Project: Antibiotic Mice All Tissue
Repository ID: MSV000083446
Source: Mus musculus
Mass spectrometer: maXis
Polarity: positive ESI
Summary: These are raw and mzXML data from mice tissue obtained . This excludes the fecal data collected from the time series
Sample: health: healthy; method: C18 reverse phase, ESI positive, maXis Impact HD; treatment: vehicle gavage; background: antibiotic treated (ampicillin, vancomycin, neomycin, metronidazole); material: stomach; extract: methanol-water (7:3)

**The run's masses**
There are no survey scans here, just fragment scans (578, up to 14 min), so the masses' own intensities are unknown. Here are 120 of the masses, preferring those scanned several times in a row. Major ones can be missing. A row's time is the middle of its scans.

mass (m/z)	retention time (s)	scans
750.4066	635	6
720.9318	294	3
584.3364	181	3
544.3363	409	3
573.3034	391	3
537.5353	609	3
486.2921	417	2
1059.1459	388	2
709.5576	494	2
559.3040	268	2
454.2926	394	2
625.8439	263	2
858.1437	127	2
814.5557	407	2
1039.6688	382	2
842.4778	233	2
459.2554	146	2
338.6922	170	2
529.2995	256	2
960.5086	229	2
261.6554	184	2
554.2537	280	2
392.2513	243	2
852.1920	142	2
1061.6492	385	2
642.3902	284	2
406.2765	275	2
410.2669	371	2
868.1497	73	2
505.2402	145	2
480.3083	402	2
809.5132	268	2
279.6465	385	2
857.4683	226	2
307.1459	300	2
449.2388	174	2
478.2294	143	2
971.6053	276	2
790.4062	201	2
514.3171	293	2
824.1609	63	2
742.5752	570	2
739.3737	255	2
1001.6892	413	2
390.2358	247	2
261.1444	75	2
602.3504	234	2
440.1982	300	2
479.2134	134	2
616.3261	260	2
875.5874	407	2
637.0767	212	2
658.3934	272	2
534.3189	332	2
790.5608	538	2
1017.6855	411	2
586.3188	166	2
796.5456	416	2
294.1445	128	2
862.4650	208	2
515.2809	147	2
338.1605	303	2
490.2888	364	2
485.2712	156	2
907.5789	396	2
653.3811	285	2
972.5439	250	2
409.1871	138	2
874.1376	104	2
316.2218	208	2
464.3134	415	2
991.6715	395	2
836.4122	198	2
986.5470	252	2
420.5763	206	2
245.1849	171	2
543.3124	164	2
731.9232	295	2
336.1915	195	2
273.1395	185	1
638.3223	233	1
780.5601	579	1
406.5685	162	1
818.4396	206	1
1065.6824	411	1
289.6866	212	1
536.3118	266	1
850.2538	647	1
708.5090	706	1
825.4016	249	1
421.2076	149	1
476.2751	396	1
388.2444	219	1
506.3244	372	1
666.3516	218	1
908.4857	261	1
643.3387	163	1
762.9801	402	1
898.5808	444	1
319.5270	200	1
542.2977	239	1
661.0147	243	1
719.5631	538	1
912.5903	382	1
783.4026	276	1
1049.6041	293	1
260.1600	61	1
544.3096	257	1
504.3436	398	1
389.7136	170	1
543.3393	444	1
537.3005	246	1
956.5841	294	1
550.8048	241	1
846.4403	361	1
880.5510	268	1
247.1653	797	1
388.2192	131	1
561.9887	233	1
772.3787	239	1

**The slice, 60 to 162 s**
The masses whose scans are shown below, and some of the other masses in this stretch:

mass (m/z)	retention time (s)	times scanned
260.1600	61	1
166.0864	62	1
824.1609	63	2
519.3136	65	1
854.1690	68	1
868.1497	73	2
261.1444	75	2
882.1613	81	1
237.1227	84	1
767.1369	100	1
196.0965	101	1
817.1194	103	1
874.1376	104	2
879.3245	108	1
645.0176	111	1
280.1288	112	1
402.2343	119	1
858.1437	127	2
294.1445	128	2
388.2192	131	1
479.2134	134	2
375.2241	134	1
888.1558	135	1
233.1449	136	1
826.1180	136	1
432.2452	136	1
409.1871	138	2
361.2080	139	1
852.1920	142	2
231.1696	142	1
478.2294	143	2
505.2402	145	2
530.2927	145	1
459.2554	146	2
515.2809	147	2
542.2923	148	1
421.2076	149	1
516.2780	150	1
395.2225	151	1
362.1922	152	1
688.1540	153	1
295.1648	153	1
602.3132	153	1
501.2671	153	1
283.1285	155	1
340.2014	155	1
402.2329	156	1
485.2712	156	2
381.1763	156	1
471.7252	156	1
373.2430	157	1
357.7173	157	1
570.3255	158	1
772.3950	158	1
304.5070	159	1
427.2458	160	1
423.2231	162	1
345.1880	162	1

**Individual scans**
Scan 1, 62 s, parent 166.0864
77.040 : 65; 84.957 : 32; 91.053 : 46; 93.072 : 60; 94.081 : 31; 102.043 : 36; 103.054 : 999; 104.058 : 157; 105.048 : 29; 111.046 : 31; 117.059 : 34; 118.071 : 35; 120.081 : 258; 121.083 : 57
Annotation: [M+H]+ of C9H11NO2; a weak lead is Phenylalanine, NC(Cc1ccccc1)C(=O)O or something close to it. (p = 0.53).
Ranked candidates for C9H11NO2 [M+H]+:
Phenylalanine, NC(Cc1ccccc1)C(=O)O 36%
something else 64%
Peak formulas, by exact mass:
120.081 = C8H10N+ (CH2O2 lost)
103.054 = C8H7+ (CH5NO2 lost)
91.053 = C7H7+ (C2H5NO2 lost)

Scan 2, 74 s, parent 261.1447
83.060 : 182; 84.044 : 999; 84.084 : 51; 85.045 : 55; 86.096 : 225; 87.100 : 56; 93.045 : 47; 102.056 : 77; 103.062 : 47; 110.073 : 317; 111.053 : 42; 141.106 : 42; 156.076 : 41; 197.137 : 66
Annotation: Ion C11H21N2O5+, likely [M+H]+ of C11H20N2O5; structure open. A better scan would help confirm this. (p = 0.83).
Peak formulas, by exact mass:
93.045 = C5H5N2+
86.096 = C5H12N+
84.044 = C4H6NO+
83.060 = C4H7N2+

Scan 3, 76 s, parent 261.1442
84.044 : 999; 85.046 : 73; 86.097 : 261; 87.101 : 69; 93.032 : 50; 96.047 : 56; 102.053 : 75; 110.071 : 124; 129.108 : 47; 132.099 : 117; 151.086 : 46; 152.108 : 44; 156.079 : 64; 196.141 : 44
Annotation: Ion C11H21N2O5+, likely [M+H]+ of C11H20N2O5; structure open. A better scan would help confirm this. (p = 0.90).
Peak formulas, by exact mass:
152.108 = C9H14NO+
151.086 = C8H11N2O+
86.097 = C5H12N+
84.044 = C4H6NO+

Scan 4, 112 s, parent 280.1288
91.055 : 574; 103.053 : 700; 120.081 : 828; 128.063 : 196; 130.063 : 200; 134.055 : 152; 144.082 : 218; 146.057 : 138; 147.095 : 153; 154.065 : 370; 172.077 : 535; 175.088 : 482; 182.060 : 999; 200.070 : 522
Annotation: [M+H]+ of C13H17N3O4; probably asparaginyl-phenylalanine, NC(=O)CC(N)C(=O)NC(Cc1ccccc1)C(=O)O or a near isomer. (p = 0.83).
Ranked candidates for C13H17N3O4 [M+H]+:
asparaginyl-phenylalanine, NC(=O)CC(N)C(=O)NC(Cc1ccccc1)C(=O)O 46%
NC(=O)C(Cc1ccccc1)NC(=O)C(N)CC(=O)O 9%
something else 45%
Peak formulas, by exact mass:
200.070 = C12H10NO2+
182.060 = C12H8NO+
154.065 = C11H8N+
134.055 = C3H8N3O3+
128.063 = C10H8+•
120.081 = C8H10N+
103.053 = C8H7+
91.055 = C7H7+

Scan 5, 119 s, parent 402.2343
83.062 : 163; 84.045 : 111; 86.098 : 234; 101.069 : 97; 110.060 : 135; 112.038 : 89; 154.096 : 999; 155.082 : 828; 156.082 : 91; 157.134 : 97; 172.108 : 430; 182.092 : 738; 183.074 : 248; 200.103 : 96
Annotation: Small ions: 157.134 C8H17N2O+, 84.045 C4H6NO+. Formula: undetermined. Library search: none.

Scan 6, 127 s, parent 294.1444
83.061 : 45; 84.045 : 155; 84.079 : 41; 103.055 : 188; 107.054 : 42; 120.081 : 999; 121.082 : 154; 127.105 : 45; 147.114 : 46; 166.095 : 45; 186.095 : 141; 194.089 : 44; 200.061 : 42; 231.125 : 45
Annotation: Ion C14H20N3O4+, likely [M+H]+ of C14H19N3O4; structure open. A better scan would help confirm this. (p = 0.90).
Ranked candidates for C14H19N3O4 [M+H]+:
Gln-Phe, NC(=O)CCC(N)C(=O)NC(Cc1ccccc1)C(=O)O 36%
NC(=O)C(Cc1ccccc1)NC(=O)CCC(N)C(=O)O 14%
something else 50%
Peak formulas, by exact mass:
147.114 = C6H15N2O2+
120.081 = C8H10N+
84.045 = C4H6NO+
83.061 = C4H7N2+

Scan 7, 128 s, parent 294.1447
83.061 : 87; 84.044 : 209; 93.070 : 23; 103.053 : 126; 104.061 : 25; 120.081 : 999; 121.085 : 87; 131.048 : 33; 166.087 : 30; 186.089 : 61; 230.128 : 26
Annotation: [M+H]+ of C14H19N3O4; a weak lead is Gln-Phe, NC(=O)CCC(N)C(=O)NC(Cc1ccccc1)C(=O)O or something close to it. (p = 0.68).
Peak formulas, by exact mass:
120.081 = C8H10N+
103.053 = C8H7+
84.044 = C4H6NO+
83.061 = C4H7N2+

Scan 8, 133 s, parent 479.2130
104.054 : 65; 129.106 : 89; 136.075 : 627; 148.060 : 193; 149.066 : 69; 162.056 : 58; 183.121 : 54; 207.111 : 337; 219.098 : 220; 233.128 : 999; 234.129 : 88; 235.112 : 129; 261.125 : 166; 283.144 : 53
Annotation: Ion formula probably C22H31N4O8+. (p = 0.52).
Peak formulas, by exact mass:
283.144 = C17H19N2O2+
235.112 = C17H15O+
233.128 = C13H17N2O2+
219.098 = C8H15N2O5+
207.111 = C11H15N2O2+
162.056 = C9H8NO2+
148.060 = C5H10NO4+
136.075 = C8H10NO+

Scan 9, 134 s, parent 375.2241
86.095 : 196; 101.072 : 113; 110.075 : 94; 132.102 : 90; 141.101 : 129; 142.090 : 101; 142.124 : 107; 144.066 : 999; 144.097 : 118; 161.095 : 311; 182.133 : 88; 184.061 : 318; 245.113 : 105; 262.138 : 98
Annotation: Small ions: 144.066 C6H10NO3+, 132.102 C6H14NO2+, 101.072 C4H9N2O+, 86.095 C5H12N+. Formula: undetermined. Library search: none.

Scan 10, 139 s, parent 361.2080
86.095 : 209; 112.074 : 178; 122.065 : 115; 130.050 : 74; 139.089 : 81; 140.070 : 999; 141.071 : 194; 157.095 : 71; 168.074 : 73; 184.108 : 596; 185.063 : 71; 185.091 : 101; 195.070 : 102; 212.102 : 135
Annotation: Ion formula probably C15H29N4O6+. This spectrum alone may not be enough to confirm it. (p = 0.78).
Peak formulas, by exact mass:
212.102 = C9H14N3O3+
185.091 = C8H13N2O3+
184.108 = C8H14N3O2+
140.070 = C7H10NO2+
130.050 = C5H8NO3+
86.095 = C5H12N+

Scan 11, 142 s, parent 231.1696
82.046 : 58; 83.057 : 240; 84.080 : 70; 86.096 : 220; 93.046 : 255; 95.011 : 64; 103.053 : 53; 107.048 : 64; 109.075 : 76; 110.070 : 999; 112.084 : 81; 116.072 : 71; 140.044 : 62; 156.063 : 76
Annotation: Ion formula probably C11H23N2O3+. This spectrum alone may not be enough to confirm it.

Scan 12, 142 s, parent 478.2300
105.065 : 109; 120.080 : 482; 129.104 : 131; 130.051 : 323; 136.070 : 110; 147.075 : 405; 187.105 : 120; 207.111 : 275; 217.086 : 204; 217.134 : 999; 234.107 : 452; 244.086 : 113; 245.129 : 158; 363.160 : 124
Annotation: Small ions: 147.075 C5H11N2O3+, 105.065 C3H9N2O2+. Formula: undetermined. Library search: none.

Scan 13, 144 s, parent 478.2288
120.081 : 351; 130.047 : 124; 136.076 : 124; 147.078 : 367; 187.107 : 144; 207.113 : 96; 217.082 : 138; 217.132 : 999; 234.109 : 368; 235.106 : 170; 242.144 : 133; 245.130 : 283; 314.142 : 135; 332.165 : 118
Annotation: Ion formula probably C22H32N5O7+. (p = 0.59).
Ranked candidates for C22H31N5O7 [M+H]+:
NC(=O)CCC(NC(=O)C(CO)NC(=O)C(Cc1ccccc1)NC(=O)C1CCCN1)C(=O)O (in silico) 12%
something else 88%
Peak formulas, by exact mass:
314.142 = C21H18N2O+•
245.130 = C14H17N2O2+
242.144 = C6H20N5O5+
217.082 = C8H13N2O5+
207.113 = C11H15N2O2+
187.107 = C8H15N2O3+
147.078 = C8H9N3+•
136.076 = C8H10NO+
120.081 = C8H10N+

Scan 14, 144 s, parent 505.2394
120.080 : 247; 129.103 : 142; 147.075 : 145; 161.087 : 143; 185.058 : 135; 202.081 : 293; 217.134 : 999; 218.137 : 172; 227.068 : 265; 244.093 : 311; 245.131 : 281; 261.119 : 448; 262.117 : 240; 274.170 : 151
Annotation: Small ions: 147.075 C5H11N2O3+. Tentative formulas, best first: C23H41N2O6S2+, score 0.16. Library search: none.

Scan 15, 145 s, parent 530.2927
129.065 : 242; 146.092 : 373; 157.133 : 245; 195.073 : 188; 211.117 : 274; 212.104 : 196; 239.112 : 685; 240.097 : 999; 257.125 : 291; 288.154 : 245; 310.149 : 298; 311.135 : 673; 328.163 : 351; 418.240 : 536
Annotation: Formula: undetermined. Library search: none.

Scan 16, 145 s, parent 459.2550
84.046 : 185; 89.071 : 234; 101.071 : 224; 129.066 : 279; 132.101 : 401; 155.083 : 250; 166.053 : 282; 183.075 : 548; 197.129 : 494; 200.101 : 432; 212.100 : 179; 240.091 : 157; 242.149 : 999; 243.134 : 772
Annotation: Ion formula probably C19H35N6O7+. (p = 0.55).
Peak formulas, by exact mass:
242.149 = C11H20N3O3+
200.101 = C6H12N6O2+•
197.129 = C10H17N2O2+
183.075 = C8H11N2O3+
166.053 = C11H6N2+•
132.101 = C6H14NO2+
129.066 = C5H9N2O2+
101.071 = C4H9N2O+
89.071 = C3H9N2O+

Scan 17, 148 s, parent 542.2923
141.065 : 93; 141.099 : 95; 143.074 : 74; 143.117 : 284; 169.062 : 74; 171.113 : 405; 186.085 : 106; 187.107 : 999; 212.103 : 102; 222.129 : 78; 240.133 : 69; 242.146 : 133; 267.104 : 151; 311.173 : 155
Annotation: Small ions: 141.065 C6H9N2O2+. Formula: undetermined. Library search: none.

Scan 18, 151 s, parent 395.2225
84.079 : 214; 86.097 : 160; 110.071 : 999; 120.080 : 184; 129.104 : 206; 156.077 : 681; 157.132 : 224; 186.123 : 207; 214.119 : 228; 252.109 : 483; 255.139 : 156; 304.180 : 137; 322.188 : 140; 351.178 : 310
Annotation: Small ions: 120.080 C8H10N+, 86.097 C5H12N+, 84.079 C5H10N+. Formula: undetermined. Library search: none.

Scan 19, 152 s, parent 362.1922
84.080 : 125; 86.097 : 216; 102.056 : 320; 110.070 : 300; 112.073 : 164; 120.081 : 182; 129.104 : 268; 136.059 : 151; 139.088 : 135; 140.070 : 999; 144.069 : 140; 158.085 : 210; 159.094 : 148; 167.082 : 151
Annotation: Small ions: 120.081 C8H10N+, 102.056 C4H8NO2+, 86.097 C5H12N+, 84.080 C5H10N+. Formula: undetermined. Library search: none.

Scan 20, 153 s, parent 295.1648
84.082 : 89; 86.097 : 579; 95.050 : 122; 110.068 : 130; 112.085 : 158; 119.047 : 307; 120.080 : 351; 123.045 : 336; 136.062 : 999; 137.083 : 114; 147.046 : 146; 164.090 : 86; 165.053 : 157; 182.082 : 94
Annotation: [M+H]+ of C15H22N2O4; a weak lead is H-Leu-Tyr-OH, CC(C)CC(N)C(=O)NC(Cc1ccc(O)cc1)C(=O)O or something close to it. (p = 0.62).
Ranked candidates for C15H22N2O4 [M+H]+:
H-Leu-Tyr-OH, CC(C)CC(N)C(=O)NC(Cc1ccc(O)cc1)C(=O)O 10%
Ile-Tyr, CCC(C)C(N)C(=O)NC(Cc1ccc(O)cc1)C(=O)O 4%
something else 86%
Peak formulas, by exact mass:
182.082 = C9H12NO3+
165.053 = C9H9O3+
164.090 = C6H14NO4+
137.083 = C8H11NO+•
136.062 = C7H8N2O+•
123.045 = C7H7O2+
120.080 = C8H10N+
86.097 = C5H12N+
84.082 = C5H10N+

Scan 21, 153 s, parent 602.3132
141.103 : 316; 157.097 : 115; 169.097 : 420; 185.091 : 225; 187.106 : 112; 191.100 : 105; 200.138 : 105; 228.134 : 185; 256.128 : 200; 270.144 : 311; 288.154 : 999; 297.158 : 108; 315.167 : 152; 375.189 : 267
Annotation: Small ions: 141.103 C7H13N2O+. Formula: undetermined. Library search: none.

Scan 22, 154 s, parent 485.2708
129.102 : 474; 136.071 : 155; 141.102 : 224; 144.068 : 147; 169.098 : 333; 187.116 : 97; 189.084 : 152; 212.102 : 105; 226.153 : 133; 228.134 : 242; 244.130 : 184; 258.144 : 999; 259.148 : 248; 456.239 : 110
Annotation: Ion formula probably C21H37N6O7+. This ion alone may not settle the call. (p = 0.54).
Peak formulas, by exact mass:
258.144 = C11H20N3O4+
228.134 = C10H18N3O3+
212.102 = C9H14N3O3+
144.068 = C9H8N2+•
141.102 = C7H13N2O+
136.071 = C3H10N3O3+
129.102 = C6H13N2O+

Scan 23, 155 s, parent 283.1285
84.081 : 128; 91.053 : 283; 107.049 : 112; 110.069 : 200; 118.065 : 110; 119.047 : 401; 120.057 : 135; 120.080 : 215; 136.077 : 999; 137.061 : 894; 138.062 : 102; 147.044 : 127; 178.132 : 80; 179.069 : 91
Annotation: Small ions: 120.080 C8H10N+, 118.065 C8H8N+, 84.081 C5H10N+. Formula: undetermined. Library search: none.

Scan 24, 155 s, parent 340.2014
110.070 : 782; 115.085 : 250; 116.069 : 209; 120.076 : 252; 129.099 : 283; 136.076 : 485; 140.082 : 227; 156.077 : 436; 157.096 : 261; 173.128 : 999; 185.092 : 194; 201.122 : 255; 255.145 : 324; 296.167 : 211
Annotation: Small ions: 115.085 C5H11N2O+. Formula: undetermined. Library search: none.

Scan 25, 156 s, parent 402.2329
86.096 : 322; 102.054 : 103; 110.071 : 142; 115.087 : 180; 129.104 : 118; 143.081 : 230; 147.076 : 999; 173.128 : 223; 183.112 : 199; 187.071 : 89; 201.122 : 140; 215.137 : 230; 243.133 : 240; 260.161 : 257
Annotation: Small ions: 115.087 C5H11N2O+, 102.054 C4H8NO2+, 86.096 C5H12N+. Formula: undetermined. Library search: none.

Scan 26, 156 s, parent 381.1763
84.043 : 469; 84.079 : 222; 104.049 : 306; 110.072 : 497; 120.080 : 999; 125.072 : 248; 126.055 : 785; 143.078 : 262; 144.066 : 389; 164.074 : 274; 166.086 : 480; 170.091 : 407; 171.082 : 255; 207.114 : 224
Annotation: Ion formula probably C17H25N4O6+. (p = 0.52).
Ranked candidates for C17H24N4O6 [M+H]+:
Gln-Ser-Phe, NC(=O)CCC(N)C(=O)NC(CO)C(=O)NC(Cc1ccccc1)C(=O)O 21%
Ser-Gln-Phe, NC(=O)CCC(NC(=O)C(N)CO)C(=O)NC(Cc1ccccc1)C(=O)O 7%
something else 72%
Peak formulas, by exact mass:
170.091 = C7H12N3O2+
166.086 = C9H12NO2+
144.066 = C6H10NO3+
126.055 = C6H8NO2+
125.072 = C6H9N2O+
120.080 = C8H10N+
110.072 = C5H8N3+
104.049 = C7H6N+

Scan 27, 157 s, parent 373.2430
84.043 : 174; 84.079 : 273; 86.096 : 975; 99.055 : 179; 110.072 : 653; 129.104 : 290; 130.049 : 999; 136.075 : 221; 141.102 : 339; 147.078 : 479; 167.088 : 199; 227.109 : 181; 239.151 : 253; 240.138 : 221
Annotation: Ion formula probably C17H33N4O5+. (p = 0.59).
Ranked candidates for C17H32N4O5 [M+H]+:
Ile-Ile-Gln, CCC(C)C(N)C(=O)NC(C(=O)NC(CCC(N)=O)C(=O)O)C(C)CC 38%
Ile-Leu-Gln, CCC(C)C(N)C(=O)NC(CC(C)C)C(=O)NC(CCC(N)=O)C(=O)O 5%
Leu-Ile-Gln, CCC(C)C(NC(=O)C(N)CC(C)C)C(=O)NC(CCC(N)=O)C(=O)O 3%
something else 54%
Peak formulas, by exact mass:
240.138 = C16H18NO+
239.151 = C11H19N4O2+
147.078 = C8H9N3+•
141.102 = C7H13N2O+
136.075 = C8H10NO+
130.049 = C5H8NO3+
110.072 = C5H8N3+
99.055 = C4H7N2O+
86.096 = C5H12N+

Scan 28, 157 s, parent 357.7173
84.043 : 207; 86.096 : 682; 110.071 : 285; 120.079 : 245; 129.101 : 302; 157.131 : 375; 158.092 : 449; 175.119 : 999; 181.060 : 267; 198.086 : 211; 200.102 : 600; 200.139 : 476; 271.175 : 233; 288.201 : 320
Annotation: Small ions: 86.096 C5H12N+. Formula: undetermined. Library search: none.

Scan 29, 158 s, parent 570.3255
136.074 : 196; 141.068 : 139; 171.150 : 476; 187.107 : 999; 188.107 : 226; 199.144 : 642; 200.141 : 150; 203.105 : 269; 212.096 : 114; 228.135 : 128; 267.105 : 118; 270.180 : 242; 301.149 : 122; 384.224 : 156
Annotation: Ion C25H44N7O8+, likely [M+H]+ of C25H43N7O8; structure open. A better scan would help confirm this. (p = 0.78).
Peak formulas, by exact mass:
270.180 = C13H24N3O3+
200.141 = C14H18N+
199.144 = C10H19N2O2+
188.107 = C12H14NO+
187.107 = C8H15N2O3+
171.150 = C9H19N2O+

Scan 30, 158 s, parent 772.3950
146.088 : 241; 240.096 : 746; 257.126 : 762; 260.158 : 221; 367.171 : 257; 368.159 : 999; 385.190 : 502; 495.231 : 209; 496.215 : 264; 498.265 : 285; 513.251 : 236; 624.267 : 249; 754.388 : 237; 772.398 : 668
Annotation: Precursor loses H2O to 754.388. Formula: undetermined. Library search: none.

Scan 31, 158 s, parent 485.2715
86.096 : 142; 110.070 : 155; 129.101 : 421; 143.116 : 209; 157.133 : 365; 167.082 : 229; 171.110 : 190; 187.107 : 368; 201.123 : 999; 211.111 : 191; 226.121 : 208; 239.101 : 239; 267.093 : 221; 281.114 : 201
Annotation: Ion formula probably C21H37N6O7+. This ion alone may not settle the call. (p = 0.71).
Peak formulas, by exact mass:
281.114 = C13H17N2O5+
267.093 = C7H15N4O7+
239.101 = C11H15N2O4+
211.111 = C15H15O+
201.123 = C9H17N2O3+
187.107 = C8H15N2O3+
167.082 = C8H11N2O2+
157.133 = C8H17N2O+
110.070 = C5H8N3+
86.096 = C5H12N+

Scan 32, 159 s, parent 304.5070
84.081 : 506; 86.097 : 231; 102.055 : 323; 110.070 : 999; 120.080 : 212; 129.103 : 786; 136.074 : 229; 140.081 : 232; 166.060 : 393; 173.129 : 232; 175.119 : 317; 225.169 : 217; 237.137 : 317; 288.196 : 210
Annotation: Small ions: 102.055 C4H8NO2+, 86.097 C5H12N+, 84.081 C5H10N+. Formula: undetermined. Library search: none.

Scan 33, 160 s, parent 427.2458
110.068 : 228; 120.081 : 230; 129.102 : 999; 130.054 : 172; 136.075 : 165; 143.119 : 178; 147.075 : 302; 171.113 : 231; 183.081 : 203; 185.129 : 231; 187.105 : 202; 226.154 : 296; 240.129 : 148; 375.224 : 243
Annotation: Small ions: 120.081 C8H10N+. Formula: undetermined. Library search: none.

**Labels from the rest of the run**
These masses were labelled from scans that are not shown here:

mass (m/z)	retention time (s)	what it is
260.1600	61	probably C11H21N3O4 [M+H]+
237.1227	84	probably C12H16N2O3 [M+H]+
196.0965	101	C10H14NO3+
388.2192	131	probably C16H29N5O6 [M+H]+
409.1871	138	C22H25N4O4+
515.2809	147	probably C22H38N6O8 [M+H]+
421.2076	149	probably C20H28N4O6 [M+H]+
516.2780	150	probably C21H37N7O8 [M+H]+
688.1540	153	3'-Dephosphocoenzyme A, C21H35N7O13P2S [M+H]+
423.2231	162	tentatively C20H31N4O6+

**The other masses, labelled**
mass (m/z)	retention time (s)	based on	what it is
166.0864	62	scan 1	tentatively Phenylalanine or an isomer, C9H11NO2 [M+H]+
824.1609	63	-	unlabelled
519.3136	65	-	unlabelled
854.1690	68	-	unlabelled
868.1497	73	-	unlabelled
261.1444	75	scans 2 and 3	probably C11H20N2O5 [M+H]+
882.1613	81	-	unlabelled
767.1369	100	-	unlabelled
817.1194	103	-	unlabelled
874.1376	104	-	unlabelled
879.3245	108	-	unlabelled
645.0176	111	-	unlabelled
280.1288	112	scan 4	likely asparaginyl-phenylalanine or an isomer, C13H17N3O4 [M+H]+
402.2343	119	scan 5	unlabelled
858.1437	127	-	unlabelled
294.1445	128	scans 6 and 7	tentatively Gln-Phe or an isomer, C14H19N3O4 [M+H]+
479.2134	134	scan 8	tentatively C22H31N4O8+
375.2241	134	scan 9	unlabelled
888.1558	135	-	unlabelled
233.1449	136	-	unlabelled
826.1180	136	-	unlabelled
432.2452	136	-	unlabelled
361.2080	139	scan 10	tentatively C15H29N4O6+
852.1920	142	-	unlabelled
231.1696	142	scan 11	tentatively C11H23N2O3+
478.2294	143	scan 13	tentatively C22H32N5O7+
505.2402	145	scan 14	unlabelled
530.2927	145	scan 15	unlabelled
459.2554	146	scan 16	tentatively C19H35N6O7+
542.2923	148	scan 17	unlabelled
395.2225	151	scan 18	unlabelled
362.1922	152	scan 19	unlabelled
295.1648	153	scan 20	tentatively H-Leu-Tyr-OH or an isomer, C15H22N2O4 [M+H]+
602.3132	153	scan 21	unlabelled
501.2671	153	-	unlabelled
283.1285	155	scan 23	unlabelled
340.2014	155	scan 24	unlabelled
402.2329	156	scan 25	unlabelled
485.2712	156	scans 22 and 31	tentatively C21H37N6O7+
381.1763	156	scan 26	tentatively C17H25N4O6+
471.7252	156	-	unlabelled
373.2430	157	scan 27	tentatively C17H33N4O5+
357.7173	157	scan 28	unlabelled
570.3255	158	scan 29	probably C25H43N7O8 [M+H]+
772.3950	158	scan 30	unlabelled
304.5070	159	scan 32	unlabelled
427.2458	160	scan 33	unlabelled
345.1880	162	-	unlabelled